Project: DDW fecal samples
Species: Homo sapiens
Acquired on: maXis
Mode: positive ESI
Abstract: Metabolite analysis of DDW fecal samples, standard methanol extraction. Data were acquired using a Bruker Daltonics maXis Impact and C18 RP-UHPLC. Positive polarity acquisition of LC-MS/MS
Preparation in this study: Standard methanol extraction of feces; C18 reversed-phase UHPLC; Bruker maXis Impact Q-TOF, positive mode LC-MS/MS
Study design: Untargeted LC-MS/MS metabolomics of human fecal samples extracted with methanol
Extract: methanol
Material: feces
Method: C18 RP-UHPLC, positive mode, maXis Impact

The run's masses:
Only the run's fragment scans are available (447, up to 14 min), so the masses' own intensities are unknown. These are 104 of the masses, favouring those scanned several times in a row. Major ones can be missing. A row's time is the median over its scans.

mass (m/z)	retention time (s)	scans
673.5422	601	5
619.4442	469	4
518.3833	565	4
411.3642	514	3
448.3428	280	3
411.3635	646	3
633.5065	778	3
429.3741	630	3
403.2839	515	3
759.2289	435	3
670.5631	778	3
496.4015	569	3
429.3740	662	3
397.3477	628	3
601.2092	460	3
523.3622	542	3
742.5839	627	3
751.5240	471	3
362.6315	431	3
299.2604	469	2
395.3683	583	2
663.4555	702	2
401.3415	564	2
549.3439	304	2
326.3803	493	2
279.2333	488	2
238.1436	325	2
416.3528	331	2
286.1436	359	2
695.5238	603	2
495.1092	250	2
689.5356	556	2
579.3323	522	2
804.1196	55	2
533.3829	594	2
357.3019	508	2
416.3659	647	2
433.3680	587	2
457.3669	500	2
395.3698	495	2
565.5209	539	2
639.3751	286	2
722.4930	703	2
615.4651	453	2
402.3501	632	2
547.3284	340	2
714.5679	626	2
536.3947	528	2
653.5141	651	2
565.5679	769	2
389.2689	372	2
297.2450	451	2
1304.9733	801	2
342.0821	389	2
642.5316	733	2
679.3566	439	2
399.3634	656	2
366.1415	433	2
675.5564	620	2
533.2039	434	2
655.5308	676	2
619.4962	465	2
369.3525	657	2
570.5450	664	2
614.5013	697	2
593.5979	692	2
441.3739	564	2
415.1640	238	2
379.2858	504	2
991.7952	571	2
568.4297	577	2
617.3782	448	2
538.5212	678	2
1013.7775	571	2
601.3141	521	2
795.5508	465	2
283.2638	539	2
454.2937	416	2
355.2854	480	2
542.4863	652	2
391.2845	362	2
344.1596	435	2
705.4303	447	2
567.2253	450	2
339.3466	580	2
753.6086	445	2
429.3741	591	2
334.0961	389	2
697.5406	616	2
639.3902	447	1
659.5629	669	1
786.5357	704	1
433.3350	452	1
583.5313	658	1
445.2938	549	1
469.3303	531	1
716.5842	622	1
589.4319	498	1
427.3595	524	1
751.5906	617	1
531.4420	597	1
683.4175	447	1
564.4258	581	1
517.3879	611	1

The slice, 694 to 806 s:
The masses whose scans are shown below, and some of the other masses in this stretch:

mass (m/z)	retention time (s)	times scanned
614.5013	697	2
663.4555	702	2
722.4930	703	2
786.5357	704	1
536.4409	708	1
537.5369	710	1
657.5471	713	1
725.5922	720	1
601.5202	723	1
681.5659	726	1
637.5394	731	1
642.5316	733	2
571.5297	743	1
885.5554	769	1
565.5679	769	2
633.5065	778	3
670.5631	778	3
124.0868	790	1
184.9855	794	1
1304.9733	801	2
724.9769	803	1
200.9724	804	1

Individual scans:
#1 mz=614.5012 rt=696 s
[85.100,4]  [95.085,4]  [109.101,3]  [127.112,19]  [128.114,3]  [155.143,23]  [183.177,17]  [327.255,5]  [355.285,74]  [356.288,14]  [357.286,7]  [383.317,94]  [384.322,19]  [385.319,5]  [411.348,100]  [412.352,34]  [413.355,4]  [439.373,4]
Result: Ion formula probably C35H68NO7+.
Peak assignments:
- 127.112 C8H15O+
- 155.143 C10H19O+
- 327.255 C19H35O4+
- 355.285 C21H39O4+
- 383.317 C23H43O4+
- 411.348 C25H47O4+

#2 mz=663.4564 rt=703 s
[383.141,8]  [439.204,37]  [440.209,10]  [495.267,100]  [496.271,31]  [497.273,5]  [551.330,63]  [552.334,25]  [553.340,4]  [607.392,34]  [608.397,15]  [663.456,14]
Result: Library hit: Tris(2,4-di-tert-butylphenyl)phosphate; C42H63O4P; [M+H]+; CC(C)(C)c1ccc(OP(=O)(Oc2ccc(C(C)(C)C)cc2C(C)(C)C)Oc2ccc(C(C)(C)C)cc2C(C)(C)C)c(C(C)(C)C)c1. (Organic phosphoric acids and derivatives).
Peak assignments:
- 383.141 C22H24O4P+
- 439.204 C26H32O4P+
- 495.267 C30H40O4P+
- 551.330 C34H48O4P+
- 607.392 C38H56O4P+ (C4H8 lost)
- 663.456 C42H64O4P+ precursor

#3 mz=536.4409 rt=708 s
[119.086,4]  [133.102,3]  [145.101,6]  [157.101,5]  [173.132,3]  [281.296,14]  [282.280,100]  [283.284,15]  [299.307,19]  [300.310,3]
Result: Fragments with one fitting formula: 157.101 C12H13+, 145.101 C11H13+.

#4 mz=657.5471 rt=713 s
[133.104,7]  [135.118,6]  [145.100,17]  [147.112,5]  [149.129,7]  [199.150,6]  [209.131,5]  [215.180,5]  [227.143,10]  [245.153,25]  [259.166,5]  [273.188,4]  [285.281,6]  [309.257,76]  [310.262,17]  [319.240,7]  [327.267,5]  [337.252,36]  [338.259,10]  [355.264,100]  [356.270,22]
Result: C42H73O5+; most likely C42H72O5 as [M+H]+. No structure assigned.
Peak assignments:
- 135.118 C10H15+
- 199.150 C15H19+
- 209.131 C16H17+
- 215.180 C16H23+
- 227.143 C16H19O+
- 245.153 C16H21O2+
- 285.281 C18H37O2+
- 309.257 C23H33+
- 319.240 C24H31+
- 327.267 C23H35O+
- 337.252 C24H33O+
- 355.264 C24H35O2+
Chance of each structure for C42H72O5 [M+H]+:
- CCCCCCCCCCCCCCCCCC(=O)OC1CCC2(C)C(CCC3C2CC(=O)C2(C)C(C(C)CCC(=O)O)CCC32)C1 (in silico), p=15%
- CCCCCCC(O)CC=CCCCCCCCCOC(=O)CCC(C)C1CCC2C3CCC4CC(O)CCC4(C)C3CC(=O)C12C (in silico), p=3%
- none of these, p=82%

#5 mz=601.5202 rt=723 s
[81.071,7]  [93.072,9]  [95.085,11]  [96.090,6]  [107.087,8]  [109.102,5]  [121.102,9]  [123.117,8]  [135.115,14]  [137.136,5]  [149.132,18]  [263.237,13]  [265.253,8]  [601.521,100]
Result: C39H69O4+; most likely C39H70O5 as [M+H-H2O]+. No structure assigned.
Peak assignments:
- 81.071 C6H9+
- 95.085 C7H11+
- 107.087 C8H11+
- 109.102 C8H13+
- 121.102 C9H13+
- 123.117 C9H15+
- 149.132 C11H17+
- 263.237 C18H31O+
- 265.253 C18H33O+
- 601.521 C39H69O4+ precursor

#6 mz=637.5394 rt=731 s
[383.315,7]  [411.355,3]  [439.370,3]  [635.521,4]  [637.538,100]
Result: Ion formula probably C37H74NaO6+. This ion alone may not settle the call.

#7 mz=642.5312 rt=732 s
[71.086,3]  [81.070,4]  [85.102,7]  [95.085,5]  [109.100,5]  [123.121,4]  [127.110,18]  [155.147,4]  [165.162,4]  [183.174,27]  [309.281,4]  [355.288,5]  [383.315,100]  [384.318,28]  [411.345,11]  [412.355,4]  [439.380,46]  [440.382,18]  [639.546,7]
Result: Ion formula probably C37H72NO7+.
Peak assignments:
- 81.070 C6H9+
- 85.102 C6H13+
- 95.085 C7H11+
- 183.174 C12H23O+
- 309.281 C20H37O2+
- 383.315 C23H43O4+
- 411.345 C25H47O4+
- 439.380 C27H51O4+

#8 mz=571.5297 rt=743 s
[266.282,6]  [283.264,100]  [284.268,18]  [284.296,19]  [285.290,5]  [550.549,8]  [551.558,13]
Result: [M+H]+ of C35H70O5; a weak lead is 2-[2-(2-tridecoxyethoxy)ethoxy]ethyl hexadecanoate, CCCCCCCCCCCCCCCC(=O)OCCOCCOCCOCCCCCCCCCCCCC or something close to it.
Peak assignments:
- 283.264 C18H35O2+

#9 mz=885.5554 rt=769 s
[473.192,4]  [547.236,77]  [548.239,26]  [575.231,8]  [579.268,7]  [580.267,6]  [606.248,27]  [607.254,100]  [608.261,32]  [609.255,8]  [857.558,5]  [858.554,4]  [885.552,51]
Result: C55H73N4O6+; most likely C55H72N4O6 as [M+H]+. No structure assigned. Class: Tetrapyrroles and derivatives.
Peak assignments:
- 547.236 C33H31N4O4+
- 575.231 C34H31N4O5+
- 580.267 C36H38NO6+
- 607.254 C35H35N4O6+
- 857.558 C54H73N4O5+ (CO lost)
- 885.552 C55H73N4O6+ precursor

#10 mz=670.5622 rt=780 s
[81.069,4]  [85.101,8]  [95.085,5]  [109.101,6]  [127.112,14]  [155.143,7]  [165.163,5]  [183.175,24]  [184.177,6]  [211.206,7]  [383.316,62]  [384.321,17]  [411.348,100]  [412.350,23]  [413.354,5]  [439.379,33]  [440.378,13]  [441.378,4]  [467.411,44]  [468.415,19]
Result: C39H76NO7+; most likely C39H72O7 as [M+NH4]+. No structure assigned. Class: Glycerolipids.
Peak assignments:
- 85.101 C6H13+
- 95.085 C7H11+
- 109.101 C8H13+
- 127.112 C8H15O+
- 155.143 C10H19O+
- 183.175 C12H23O+
- 211.206 C14H27O+
- 383.316 C23H43O4+
- 411.348 C25H47O4+
- 439.379 C27H51O4+
- 467.411 C29H55O4+

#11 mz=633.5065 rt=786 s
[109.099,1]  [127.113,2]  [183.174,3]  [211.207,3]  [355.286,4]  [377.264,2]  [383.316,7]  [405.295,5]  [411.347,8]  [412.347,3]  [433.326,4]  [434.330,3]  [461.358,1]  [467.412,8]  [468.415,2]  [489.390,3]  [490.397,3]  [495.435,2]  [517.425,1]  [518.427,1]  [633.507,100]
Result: C37H70NaO6+; most likely C37H70O6 as [M+Na]+. No structure assigned. Class: Glycerolipids.
Peak assignments:
- 127.113 C8H15O+
- 183.174 C12H23O+
- 211.207 C14H27O+
- 355.286 C21H39O4+
- 377.264 C21H38NaO4+
- 405.295 C23H42NaO4+
- 433.326 C25H46NaO4+
- 461.358 C27H50NaO4+
- 467.412 C29H55O4+
- 489.390 C29H54NaO4+
- 495.435 C29H60NaO4+
- 517.425 C31H58NaO4+
- 633.507 C37H70NaO6+ precursor

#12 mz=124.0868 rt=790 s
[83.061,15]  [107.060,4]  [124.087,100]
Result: Ion formula probably C6H10N3+. May be an in-source fragment.
Peak assignments:
- 83.061 C4H7N2+ (C2H3N lost)
- 107.060 C6H7N2+ (NH3 lost)
- 124.087 C6H10N3+ precursor

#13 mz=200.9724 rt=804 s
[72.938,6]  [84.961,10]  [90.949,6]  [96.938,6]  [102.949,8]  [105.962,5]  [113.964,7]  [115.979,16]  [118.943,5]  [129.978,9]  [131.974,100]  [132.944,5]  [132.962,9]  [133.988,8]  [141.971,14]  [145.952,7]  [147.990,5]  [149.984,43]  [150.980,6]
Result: Reads as inorganic or metal-containing ion.

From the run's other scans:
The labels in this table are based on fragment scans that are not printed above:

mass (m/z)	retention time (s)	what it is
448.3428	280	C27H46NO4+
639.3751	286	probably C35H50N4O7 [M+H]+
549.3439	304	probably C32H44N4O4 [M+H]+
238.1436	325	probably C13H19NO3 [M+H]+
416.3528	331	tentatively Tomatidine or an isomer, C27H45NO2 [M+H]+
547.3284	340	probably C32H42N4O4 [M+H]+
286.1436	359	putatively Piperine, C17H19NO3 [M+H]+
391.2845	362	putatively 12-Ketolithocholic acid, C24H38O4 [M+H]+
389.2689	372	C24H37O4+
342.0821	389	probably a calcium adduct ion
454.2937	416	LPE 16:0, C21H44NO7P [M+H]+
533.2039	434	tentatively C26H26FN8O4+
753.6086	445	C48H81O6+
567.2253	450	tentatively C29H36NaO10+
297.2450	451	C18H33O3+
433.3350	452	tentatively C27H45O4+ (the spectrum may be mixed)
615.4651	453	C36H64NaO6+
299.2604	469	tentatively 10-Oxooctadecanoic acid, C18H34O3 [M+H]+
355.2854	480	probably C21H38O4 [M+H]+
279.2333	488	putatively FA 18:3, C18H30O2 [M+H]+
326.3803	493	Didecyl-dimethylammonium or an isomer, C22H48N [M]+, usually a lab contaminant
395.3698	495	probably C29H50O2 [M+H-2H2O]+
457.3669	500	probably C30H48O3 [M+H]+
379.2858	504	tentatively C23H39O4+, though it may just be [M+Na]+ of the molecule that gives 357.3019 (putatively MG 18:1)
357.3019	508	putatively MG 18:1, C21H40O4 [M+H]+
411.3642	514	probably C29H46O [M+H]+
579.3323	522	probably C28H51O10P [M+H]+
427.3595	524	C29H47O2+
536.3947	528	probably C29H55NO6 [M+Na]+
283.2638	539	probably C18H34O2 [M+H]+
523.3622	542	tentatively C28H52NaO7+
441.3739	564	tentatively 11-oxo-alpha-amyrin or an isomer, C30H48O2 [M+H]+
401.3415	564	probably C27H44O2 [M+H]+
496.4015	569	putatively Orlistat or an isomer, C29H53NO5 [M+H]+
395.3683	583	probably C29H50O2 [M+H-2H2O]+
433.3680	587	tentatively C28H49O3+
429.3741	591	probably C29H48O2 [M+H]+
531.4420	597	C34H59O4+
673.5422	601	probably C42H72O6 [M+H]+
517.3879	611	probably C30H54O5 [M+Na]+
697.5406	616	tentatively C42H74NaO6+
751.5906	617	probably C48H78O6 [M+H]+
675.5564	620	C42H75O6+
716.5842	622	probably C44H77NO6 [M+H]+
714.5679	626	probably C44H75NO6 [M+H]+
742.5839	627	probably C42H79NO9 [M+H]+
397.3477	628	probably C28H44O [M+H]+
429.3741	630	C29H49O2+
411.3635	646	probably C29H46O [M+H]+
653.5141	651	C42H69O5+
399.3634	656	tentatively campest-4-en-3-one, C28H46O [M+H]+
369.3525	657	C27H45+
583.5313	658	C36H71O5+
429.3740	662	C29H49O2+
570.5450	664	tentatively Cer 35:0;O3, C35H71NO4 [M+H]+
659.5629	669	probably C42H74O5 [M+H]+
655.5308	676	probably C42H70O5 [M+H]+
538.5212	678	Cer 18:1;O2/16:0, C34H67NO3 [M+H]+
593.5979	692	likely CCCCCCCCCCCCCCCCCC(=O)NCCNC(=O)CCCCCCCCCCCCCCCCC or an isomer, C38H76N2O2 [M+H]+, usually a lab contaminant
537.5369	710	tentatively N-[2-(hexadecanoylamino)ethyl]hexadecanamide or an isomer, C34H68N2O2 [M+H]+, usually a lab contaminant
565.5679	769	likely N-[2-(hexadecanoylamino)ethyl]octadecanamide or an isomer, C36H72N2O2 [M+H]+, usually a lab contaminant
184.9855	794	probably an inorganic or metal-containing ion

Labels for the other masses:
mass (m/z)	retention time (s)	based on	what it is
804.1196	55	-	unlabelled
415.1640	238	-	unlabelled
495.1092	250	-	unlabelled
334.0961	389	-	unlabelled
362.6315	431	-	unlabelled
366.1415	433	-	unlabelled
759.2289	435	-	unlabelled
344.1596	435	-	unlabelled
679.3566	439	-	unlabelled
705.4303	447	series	probably a PEG-type polymer or detergent, in a series 44.026 Da apart in neutral mass
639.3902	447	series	probably a PEG-type polymer or detergent, in a series 44.026 Da apart in neutral mass
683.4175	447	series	probably a PEG-type polymer or detergent, in a series 44.026 Da apart in neutral mass
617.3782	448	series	probably a PEG-type polymer or detergent, in a series 44.026 Da apart in neutral mass
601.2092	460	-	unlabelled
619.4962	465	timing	probably [2M+Na]+ of the molecule that gives 299.2604 (tentatively 10-Oxooctadecanoic acid)
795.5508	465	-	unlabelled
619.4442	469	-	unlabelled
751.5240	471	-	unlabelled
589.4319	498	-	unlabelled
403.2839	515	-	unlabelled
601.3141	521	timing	probably [M+Na]+ of the molecule that gives 579.3323 (C28H51O10P)
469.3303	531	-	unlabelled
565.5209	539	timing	probably [2M+H]+ of the molecule that gives 283.2638 (C18H34O2)
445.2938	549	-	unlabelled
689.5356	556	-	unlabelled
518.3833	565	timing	probably [M+Na]+ of the molecule that gives 496.4015 (putatively Orlistat or an isomer)
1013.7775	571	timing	probably [2M+Na]+ of the molecule that gives 496.4015 (putatively Orlistat or an isomer)
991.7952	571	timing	probably [2M+H]+ of the molecule that gives 496.4015 (putatively Orlistat or an isomer)
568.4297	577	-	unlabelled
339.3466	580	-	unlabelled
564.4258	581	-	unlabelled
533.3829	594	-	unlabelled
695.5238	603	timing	probably [M+Na]+ of the molecule that gives 673.5422 (C42H72O6)
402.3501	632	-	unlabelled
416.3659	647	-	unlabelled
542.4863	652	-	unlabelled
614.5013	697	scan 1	tentatively C35H68NO7+
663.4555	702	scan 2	putatively Tris(2,4-di-tert-butylphenyl)phosphate, C42H63O4P [M+H]+, usually a lab contaminant
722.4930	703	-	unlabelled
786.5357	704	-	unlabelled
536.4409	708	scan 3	unlabelled
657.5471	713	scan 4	probably C42H72O5 [M+H]+
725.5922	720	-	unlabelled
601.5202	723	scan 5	probably C39H70O5 [M+H-H2O]+
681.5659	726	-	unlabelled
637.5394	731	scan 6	tentatively C37H74NaO6+
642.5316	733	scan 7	tentatively C37H72NO7+
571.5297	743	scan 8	tentatively 2-[2-(2-tridecoxyethoxy)ethoxy]ethyl hexadecanoate or an isomer, C35H70O5 [M+H]+, usually a lab contaminant
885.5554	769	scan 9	probably C55H72N4O6 [M+H]+
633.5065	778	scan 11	probably C37H70O6 [M+Na]+
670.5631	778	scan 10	probably C39H72O7 [M+NH4]+
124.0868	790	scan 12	tentatively C6H10N3+
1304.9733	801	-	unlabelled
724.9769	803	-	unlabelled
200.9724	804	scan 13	probably an inorganic or metal-containing ion

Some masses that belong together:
- At 469 s, 2 masses probably come from one molecule, tentatively 10-Oxooctadecanoic acid (C18H34O3): 299.2604 [M+H]+ and 619.4962 [2M+Na]+.
- At 522 s, 2 masses probably come from one molecule, C28H51O10P: 579.3323 [M+H]+ and 601.3141 [M+Na]+.
- At 539 s, 2 masses probably come from one molecule, C18H34O2: 283.2638 [M+H]+ and 565.5209 [2M+H]+.
- At 569 s, 4 masses probably come from one molecule, putatively Orlistat or an isomer (C29H53NO5): 496.4015 [M+H]+, 518.3833 [M+Na]+, 991.7952 [2M+H]+ and 1013.7775 [2M+Na]+.
- At 601 s, 2 masses probably come from one molecule, C42H72O6: 673.5422 [M+H]+ and 695.5238 [M+Na]+.